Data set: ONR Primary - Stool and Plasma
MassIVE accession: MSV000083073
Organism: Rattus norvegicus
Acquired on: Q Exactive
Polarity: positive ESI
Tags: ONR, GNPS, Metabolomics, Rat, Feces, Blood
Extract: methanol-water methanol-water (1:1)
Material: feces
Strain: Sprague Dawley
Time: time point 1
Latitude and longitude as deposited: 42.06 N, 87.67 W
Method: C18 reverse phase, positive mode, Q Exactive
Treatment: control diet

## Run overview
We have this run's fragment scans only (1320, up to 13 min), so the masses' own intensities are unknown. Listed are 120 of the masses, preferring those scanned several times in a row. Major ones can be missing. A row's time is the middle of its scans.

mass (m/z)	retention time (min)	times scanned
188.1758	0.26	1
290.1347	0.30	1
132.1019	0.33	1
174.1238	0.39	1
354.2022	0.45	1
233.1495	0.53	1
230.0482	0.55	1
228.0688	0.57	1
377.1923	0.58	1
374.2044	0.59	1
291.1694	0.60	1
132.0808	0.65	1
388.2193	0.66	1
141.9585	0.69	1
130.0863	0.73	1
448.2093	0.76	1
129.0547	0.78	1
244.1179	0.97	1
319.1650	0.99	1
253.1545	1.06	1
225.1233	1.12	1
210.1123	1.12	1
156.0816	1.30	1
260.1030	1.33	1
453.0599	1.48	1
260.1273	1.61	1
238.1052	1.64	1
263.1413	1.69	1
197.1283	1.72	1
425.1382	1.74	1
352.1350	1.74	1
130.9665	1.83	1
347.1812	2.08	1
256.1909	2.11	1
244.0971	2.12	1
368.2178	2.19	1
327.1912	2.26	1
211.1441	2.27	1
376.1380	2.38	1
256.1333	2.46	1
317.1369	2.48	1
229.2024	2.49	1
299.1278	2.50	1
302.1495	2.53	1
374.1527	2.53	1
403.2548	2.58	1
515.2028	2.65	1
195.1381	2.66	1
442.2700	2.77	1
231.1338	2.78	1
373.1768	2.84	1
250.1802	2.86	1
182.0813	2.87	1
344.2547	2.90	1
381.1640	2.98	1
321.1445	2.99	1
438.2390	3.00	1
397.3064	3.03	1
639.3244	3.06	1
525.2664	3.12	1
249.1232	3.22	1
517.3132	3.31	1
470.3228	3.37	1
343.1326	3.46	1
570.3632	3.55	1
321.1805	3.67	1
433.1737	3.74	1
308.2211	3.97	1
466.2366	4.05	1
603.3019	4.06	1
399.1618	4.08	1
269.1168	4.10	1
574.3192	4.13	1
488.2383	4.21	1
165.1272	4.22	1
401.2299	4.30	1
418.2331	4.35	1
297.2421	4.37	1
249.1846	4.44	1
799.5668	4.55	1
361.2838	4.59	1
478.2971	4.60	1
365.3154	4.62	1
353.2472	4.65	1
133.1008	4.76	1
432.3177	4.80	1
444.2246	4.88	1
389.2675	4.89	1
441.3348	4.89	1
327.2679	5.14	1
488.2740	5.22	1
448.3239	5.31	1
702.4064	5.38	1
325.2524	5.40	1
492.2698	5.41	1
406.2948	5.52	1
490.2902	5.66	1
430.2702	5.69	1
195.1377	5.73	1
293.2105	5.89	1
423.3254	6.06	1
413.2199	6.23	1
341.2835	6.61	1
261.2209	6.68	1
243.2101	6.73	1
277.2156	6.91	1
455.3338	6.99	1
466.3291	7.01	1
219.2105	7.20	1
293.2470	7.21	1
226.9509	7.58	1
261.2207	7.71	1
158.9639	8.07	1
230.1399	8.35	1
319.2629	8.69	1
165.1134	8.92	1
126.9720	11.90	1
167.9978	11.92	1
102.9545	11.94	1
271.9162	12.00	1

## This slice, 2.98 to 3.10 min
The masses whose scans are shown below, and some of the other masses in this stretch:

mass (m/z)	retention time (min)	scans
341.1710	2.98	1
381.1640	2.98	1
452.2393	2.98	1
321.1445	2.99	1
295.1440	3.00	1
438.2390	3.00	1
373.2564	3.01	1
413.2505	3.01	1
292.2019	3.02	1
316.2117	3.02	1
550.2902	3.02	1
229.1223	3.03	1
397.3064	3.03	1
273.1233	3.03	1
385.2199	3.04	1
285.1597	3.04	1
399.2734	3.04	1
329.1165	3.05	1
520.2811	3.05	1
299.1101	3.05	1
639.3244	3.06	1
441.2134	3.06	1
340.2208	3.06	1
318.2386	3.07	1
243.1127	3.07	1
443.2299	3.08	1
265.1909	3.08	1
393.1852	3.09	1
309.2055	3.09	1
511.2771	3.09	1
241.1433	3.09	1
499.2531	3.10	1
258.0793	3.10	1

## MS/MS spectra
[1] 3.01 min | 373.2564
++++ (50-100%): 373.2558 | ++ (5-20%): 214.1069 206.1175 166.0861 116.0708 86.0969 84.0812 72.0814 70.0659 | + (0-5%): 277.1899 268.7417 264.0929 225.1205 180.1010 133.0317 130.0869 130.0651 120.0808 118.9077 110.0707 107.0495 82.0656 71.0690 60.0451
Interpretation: Fragments with one fitting formula: 130.0869 C6H12NO2+, 130.0651 C9H8N+, 120.0808 C8H10N+, 116.0708 C5H10NO2+, 110.0707 C5H8N3+, 107.0495 C7H7O+, 86.0969 C5H12N+, 84.0812 C5H10N+, 82.0656 C5H8N+, 72.0814 C4H10N+, 70.0659 C4H8N+, 60.0451 C2H6NO+. Formula: undetermined. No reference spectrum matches.

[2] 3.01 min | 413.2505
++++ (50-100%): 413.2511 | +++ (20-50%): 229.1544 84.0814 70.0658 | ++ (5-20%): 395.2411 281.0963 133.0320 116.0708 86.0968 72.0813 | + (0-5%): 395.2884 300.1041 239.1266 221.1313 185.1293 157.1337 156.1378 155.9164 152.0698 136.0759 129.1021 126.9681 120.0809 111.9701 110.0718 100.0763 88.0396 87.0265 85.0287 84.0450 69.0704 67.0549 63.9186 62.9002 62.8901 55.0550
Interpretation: Neutral losses: H2O to 395.2411. Fragments with one fitting formula: 157.1337 C8H17N2O+, 136.0759 C8H10NO+, 120.0809 C8H10N+, 116.0708 C5H10NO2+, 100.0763 C5H10NO+, 88.0396 C3H6NO2+, 86.0968 C5H12N+, 84.0814 C5H10N+, 84.0450 C4H6NO+, 72.0813 C4H10N+, 70.0658 C4H8N+, 69.0704 C5H9+, 67.0549 C5H7+, 55.0550 C4H7+. Formula candidates: C18H33N6O5+ 0.33. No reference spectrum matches.

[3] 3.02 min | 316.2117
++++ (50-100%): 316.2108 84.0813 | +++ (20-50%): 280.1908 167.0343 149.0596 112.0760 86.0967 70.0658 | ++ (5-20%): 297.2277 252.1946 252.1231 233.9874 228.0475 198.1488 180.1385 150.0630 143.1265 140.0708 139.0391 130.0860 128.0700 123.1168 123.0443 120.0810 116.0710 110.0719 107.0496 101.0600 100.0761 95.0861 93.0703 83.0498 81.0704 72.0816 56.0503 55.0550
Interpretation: Ion formula probably C16H30NO5+. A better scan would help confirm this.
Structure candidates for C16H29NO5 [M+H]+, most likely first:
CC(C)(C)OC(=O)N1CCCC(C(=O)OCCCCCO)C1 (in silico) 0.11
something else 0.89
Peak formulas, by exact mass:
55.0550 C4H7+
56.0503 C3H6N+
70.0658 C4H8N+
72.0816 C4H10N+
81.0704 C6H9+
83.0498 C5H7O+
84.0813 C5H10N+
86.0967 C5H12N+
93.0703 C7H9+
95.0861 C7H11+
100.0761 C5H10NO+
101.0600 C5H9O2+
107.0496 C7H7O+
112.0760 C6H10NO+
116.0710 C5H10NO2+
120.0810 C8H10N+
123.0443 C7H7O2+
123.1168 C9H15+ loss of C7H15NO5
128.0700 C6H10NO2+ loss of C10H20O3
130.0860 C6H12NO2+ loss of C10H18O3
139.0391 C7H7O3+
140.0708 C7H10NO2+ loss of C9H20O3
149.0596 C9H9O2+
167.0343 C8H7O4+
180.1385 C11H18NO+ loss of C5H12O4
198.1488 C11H20NO2+ loss of C5H10O3
280.1908 C16H26NO3+ loss of 2 H2O
316.2108 C16H30NO5+ (precursor)

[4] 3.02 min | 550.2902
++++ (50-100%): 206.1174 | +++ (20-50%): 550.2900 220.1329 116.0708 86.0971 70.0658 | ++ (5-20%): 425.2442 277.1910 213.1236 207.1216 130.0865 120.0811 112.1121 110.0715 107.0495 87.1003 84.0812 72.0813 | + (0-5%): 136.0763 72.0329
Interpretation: Fragments with one fitting formula: 130.0865 C6H12NO2+, 120.0811 C8H10N+, 116.0708 C5H10NO2+, 112.1121 C7H14N+, 110.0715 C5H8N3+, 107.0495 C7H7O+, 86.0971 C5H12N+, 84.0812 C5H10N+, 72.0813 C4H10N+, 70.0658 C4H8N+. Formula candidates: C31H40N3O6+ 0.28. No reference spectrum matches.

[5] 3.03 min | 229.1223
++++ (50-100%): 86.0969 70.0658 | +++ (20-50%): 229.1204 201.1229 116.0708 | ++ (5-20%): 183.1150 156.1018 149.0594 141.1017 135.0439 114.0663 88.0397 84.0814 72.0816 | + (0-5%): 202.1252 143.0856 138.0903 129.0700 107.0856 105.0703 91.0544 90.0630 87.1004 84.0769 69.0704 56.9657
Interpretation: Fragments with one fitting formula: 86.0969 C5H12N+, 84.0814 C5H10N+, 72.0816 C4H10N+, 70.0658 C4H8N+. Formula: undetermined. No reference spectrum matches.

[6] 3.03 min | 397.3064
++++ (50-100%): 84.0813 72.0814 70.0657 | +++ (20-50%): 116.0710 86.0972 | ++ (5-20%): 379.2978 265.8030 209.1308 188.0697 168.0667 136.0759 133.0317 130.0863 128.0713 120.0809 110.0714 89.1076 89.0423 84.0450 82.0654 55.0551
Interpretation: Ion formula probably C22H41N2O4+.
Peak formulas, by exact mass:
55.0551 C4H7+
70.0657 C4H8N+
72.0814 C4H10N+
82.0654 C5H8N+
84.0450 C4H6NO+
84.0813 C5H10N+
86.0972 C5H12N+
89.1076 C4H13N2+
116.0710 C5H10NO2+
120.0809 C8H10N+
128.0713 C6H10NO2+
130.0863 C6H12NO2+
136.0759 C8H10NO+
168.0667 C8H10NO3+
379.2978 C22H39N2O3+ loss of H2O

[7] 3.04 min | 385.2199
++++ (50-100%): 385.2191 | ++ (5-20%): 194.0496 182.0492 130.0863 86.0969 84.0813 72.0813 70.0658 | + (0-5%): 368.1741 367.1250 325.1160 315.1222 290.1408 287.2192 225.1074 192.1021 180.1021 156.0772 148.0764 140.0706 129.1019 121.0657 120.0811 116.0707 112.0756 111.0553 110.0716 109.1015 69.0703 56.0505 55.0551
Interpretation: Fragments with one fitting formula: 156.0772 C6H10N3O2+, 140.0706 C7H10NO2+, 130.0863 C6H12NO2+, 121.0657 C8H9O+, 120.0811 C8H10N+, 116.0707 C5H10NO2+, 111.0553 C5H7N2O+, 110.0716 C5H8N3+, 109.1015 C8H13+, 86.0969 C5H12N+, 84.0813 C5H10N+, 72.0813 C4H10N+, 70.0658 C4H8N+, 69.0703 C5H9+. Formula: undetermined. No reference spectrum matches.

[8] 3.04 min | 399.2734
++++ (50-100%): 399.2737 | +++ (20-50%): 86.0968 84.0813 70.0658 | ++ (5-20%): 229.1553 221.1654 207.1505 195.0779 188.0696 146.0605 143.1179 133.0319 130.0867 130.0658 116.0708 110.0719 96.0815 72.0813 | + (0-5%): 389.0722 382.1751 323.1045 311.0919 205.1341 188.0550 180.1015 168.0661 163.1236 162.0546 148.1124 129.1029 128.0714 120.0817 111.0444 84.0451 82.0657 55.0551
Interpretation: Fragments with one fitting formula: 168.0661 C8H10NO3+, 163.1236 C10H15N2+, 148.1124 C10H14N+, 130.0867 C6H12NO2+, 130.0658 C9H8N+, 129.1029 C6H13N2O+, 128.0714 C6H10NO2+, 116.0708 C5H10NO2+, 111.0444 C6H7O2+, 96.0815 C6H10N+, 86.0968 C5H12N+, 84.0813 C5H10N+, 84.0451 C4H6NO+, 82.0657 C5H8N+, 72.0813 C4H10N+, 70.0658 C4H8N+. Formula: undetermined. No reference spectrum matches.

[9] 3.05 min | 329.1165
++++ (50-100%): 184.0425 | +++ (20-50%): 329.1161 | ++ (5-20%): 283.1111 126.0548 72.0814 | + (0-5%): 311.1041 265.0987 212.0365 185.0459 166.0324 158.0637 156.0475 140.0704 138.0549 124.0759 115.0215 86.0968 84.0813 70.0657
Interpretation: Ion formula probably C14H21N2O5S+.
Peak formulas, by exact mass:
72.0814 C4H10N+
84.0813 C5H10N+
86.0968 C5H12N+
124.0759 C7H10NO+
126.0548 C6H8NO2+
156.0475 C7H10NOS+ loss of C7H11NO4
184.0425 C8H10NO2S+ loss of C6H11NO3
283.1111 C13H19N2O3S+ loss of CH2O2
329.1161 C14H21N2O5S+ (precursor)

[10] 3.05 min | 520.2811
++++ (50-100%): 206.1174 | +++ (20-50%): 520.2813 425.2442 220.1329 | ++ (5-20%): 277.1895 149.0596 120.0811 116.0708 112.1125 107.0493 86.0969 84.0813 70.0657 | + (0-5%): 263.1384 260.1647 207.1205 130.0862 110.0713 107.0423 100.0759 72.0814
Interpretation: Ion C22H42N5O7S+, likely [M+H]+ of C22H41N5O7S; structure open. A better scan would help confirm this.
Peak formulas, by exact mass:
70.0657 C4H8N+
72.0814 C4H10N+
84.0813 C5H10N+
86.0969 C5H12N+
107.0493 C7H7O+
112.1125 C7H14N+
116.0708 C5H10NO2+
120.0811 C8H10N+
130.0862 C6H12NO2+
149.0596 C9H9O2+
206.1174 C12H16NO2+
220.1329 C13H18NO2+
425.2442 C17H37N4O6S+ loss of C5H5NO
520.2813 C22H42N5O7S+ (precursor)

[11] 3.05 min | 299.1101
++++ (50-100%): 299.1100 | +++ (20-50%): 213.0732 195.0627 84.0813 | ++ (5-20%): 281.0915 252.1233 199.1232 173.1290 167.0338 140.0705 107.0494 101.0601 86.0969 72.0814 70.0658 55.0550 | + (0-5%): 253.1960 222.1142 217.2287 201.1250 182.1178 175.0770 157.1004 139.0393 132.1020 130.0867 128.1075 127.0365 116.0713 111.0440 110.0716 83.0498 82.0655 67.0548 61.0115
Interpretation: Fragments with one fitting formula: 132.1020 C6H14NO2+, 130.0867 C6H12NO2+, 128.1075 C7H14NO+, 116.0713 C5H10NO2+, 111.0440 C6H7O2+, 110.0716 C5H8N3+, 107.0494 C7H7O+, 101.0601 C5H9O2+, 86.0969 C5H12N+, 84.0813 C5H10N+, 83.0498 C5H7O+, 82.0655 C5H8N+, 72.0814 C4H10N+, 70.0658 C4H8N+, 67.0548 C5H7+, 55.0550 C4H7+. Formula: undetermined. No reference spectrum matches.

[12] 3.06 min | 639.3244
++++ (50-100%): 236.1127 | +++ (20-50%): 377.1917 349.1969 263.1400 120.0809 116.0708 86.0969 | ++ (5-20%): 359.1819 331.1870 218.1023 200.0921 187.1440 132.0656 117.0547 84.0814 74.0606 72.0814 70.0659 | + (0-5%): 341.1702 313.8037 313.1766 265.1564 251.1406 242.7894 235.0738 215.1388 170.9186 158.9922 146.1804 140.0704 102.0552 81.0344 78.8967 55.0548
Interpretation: Ion C30H47N4O11+, likely [M+H]+ of C30H46N4O11; structure open. Class: Carboxylic acids and derivatives.
Structure candidates for C30H46N4O11 [M+H]+, most likely first:
CCC(C)C(NC(=O)C(NCC(=O)C(O)C(O)C(O)CO)C(C)O)C(=O)NC(Cc1ccccc1)C(=O)N1CCCC1C(=O)O (in silico) 0.12
CC(C)CC(NC(=O)C(NCC(=O)C(O)C(O)C(O)CO)C(C)O)C(=O)NC(Cc1ccccc1)C(=O)N1CCCC1C(=O)O (in silico) 0.08
something else 0.80
Peak formulas, by exact mass:
70.0659 C4H8N+
72.0814 C4H10N+
74.0606 C3H8NO+
84.0814 C5H10N+
86.0969 C5H12N+
116.0708 C5H10NO2+
117.0547 C5H9O3+
120.0809 C8H10N+
132.0656 C5H10NO3+
187.1440 C9H19N2O2+
200.0921 C9H14NO4+
215.1388 C10H19N2O3+
218.1023 C9H16NO5+
236.1127 C9H18NO6+
263.1400 C14H19N2O3+
313.1766 C15H25N2O5+
331.1870 C15H27N2O6+
341.1702 C16H25N2O6+
359.1819 C16H27N2O7+
377.1917 C16H29N2O8+

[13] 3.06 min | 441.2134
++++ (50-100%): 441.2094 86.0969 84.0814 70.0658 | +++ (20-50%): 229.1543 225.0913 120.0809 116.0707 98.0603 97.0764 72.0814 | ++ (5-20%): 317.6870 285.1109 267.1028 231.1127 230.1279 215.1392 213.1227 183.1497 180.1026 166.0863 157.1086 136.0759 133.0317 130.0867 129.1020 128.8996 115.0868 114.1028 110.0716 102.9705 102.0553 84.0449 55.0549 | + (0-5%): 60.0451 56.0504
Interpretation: Fragments with one fitting formula: 157.1086 C6H13N4O+, 136.0759 C8H10NO+, 130.0867 C6H12NO2+, 120.0809 C8H10N+, 116.0707 C5H10NO2+, 115.0868 C5H11N2O+, 114.1028 C5H12N3+, 110.0716 C5H8N3+, 102.0553 C4H8NO2+, 98.0603 C5H8NO+, 97.0764 C5H9N2+, 86.0969 C5H12N+, 84.0814 C5H10N+, 84.0449 C4H6NO+, 72.0814 C4H10N+, 70.0658 C4H8N+, 60.0451 C2H6NO+, 55.0549 C4H7+. Formula candidates: C23H29N4O5+ 0.17. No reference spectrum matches.

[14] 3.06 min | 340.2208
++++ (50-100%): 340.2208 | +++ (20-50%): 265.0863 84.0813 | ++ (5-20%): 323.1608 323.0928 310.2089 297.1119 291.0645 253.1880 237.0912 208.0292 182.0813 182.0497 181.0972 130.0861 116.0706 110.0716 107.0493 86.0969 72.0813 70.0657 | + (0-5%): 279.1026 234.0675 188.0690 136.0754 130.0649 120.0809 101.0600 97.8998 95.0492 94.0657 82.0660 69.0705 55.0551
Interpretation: Ion C15H31N3NaO4+, likely [M+Na]+ of C15H31N3O4; structure open. Another ion of the same compound would help confirm this.
Peak formulas, by exact mass:
55.0551 C4H7+
69.0705 C5H9+
70.0657 C4H8N+
72.0813 C4H10N+
82.0660 C5H8N+
84.0813 C5H10N+
86.0969 C5H12N+
94.0657 C6H8N+
95.0492 C6H7O+
101.0600 C5H9O2+
107.0493 C7H7O+
110.0716 C5H8N3+
116.0706 C5H10NO2+
120.0809 C8H10N+
130.0649 C9H8N+
130.0861 C6H12NO2+
136.0754 C8H10NO+
181.0972 C9H13N2O2+
182.0813 C9H12NO3+
253.1880 C12H26N2NaO2+ loss of C3H5NO2
340.2208 C15H31N3NaO4+ (precursor)

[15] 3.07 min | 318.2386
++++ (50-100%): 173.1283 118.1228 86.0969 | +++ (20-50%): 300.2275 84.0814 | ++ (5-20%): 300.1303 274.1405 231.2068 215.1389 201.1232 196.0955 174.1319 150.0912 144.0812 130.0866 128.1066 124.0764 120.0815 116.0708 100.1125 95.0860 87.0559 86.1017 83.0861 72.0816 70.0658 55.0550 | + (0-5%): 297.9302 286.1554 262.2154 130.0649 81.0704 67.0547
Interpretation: Appears at about the same time as scan 14, and the two masses fit one molecule, C15H31N3O4, as [M+Na]+ there and [M+H]+ here. That would make the ion C15H32N3O4+.
Peak formulas, by exact mass:
55.0550 C4H7+
67.0547 C5H7+
70.0658 C4H8N+
72.0816 C4H10N+
81.0704 C6H9+
83.0861 C6H11+
84.0814 C5H10N+
86.0969 C5H12N+
87.0559 C3H7N2O+
95.0860 C7H11+
100.1125 C6H14N+
116.0708 C5H10NO2+
118.1228 C6H16NO+
120.0815 C8H10N+
124.0764 C7H10NO+
128.1066 C7H14NO+ loss of C8H18N2O3
130.0649 C9H8N+
130.0866 C6H12NO2+ loss of C9H20N2O2
144.0812 C10H10N+
150.0912 C9H12NO+
173.1283 C8H17N2O2+ loss of C7H15NO2
201.1232 C9H17N2O3+ loss of C6H15NO
215.1389 C10H19N2O3+ loss of C5H13NO
231.2068 C12H27N2O2+ loss of C3H5NO2
300.2275 C15H30N3O3+ loss of H2O

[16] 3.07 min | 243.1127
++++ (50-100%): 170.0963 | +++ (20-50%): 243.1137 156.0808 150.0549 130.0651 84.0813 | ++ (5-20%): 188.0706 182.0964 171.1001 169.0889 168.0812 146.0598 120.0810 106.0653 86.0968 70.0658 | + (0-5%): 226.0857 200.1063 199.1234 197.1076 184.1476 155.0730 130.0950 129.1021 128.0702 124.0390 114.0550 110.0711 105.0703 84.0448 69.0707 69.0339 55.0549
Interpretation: Ion formula probably C14H15N2O2+.
Peak formulas, by exact mass:
70.0658 C4H8N+ loss of C10H7NO2
84.0448 C4H6NO+ loss of C10H9NO
84.0813 C5H10N+ loss of C9H5NO2
106.0653 C7H8N+ loss of C7H7NO2
114.0550 C5H8NO2+ loss of C9H7N
120.0810 C8H10N+ loss of C6H5NO2
130.0651 C9H8N+ loss of C5H7NO2
146.0598 C9H8NO+ loss of C5H7NO
150.0549 C8H8NO2+ loss of C6H7N
156.0808 C11H10N+ loss of C3H5NO2
168.0812 C12H10N+ loss of C2H5NO2
170.0963 C12H12N+ loss of C2H3NO2
182.0964 C13H12N+ loss of CH3NO2
188.0706 C11H10NO2+ loss of C3H5N
199.1234 C13H15N2+ loss of CO2
243.1137 C14H15N2O2+ (precursor)

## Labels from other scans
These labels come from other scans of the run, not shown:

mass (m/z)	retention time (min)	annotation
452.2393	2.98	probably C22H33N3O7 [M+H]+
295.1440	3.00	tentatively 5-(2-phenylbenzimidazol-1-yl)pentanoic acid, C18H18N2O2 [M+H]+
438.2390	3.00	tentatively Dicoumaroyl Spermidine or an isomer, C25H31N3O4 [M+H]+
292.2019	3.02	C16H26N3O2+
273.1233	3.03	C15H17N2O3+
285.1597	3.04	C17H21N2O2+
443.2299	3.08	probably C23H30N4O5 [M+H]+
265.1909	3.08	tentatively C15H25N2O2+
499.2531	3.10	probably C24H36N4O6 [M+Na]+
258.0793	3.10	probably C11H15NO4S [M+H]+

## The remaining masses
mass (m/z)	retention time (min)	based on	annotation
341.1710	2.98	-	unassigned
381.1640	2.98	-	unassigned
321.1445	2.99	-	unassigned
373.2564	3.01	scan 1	unassigned
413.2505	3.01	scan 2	unassigned
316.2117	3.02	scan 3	tentatively C16H30NO5+
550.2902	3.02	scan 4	unassigned
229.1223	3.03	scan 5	unassigned
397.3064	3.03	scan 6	tentatively C22H41N2O4+
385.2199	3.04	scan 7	unassigned
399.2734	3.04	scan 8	unassigned
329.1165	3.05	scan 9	tentatively C14H21N2O5S+
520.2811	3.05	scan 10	probably C22H41N5O7S [M+H]+
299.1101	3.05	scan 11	unassigned
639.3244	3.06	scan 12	probably C30H46N4O11 [M+H]+
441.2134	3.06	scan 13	unassigned
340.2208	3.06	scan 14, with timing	probably [M+Na]+ of the molecule that gives 318.2386 (C15H31N3O4)
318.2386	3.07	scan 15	probably C15H31N3O4 [M+H]+
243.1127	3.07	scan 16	tentatively C14H15N2O2+
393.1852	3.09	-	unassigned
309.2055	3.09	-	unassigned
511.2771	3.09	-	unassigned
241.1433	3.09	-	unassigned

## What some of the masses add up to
- At 3.07 min, 2 masses probably come from one molecule, C15H31N3O4: 318.2386 [M+H]+ and 340.2208 [M+Na]+.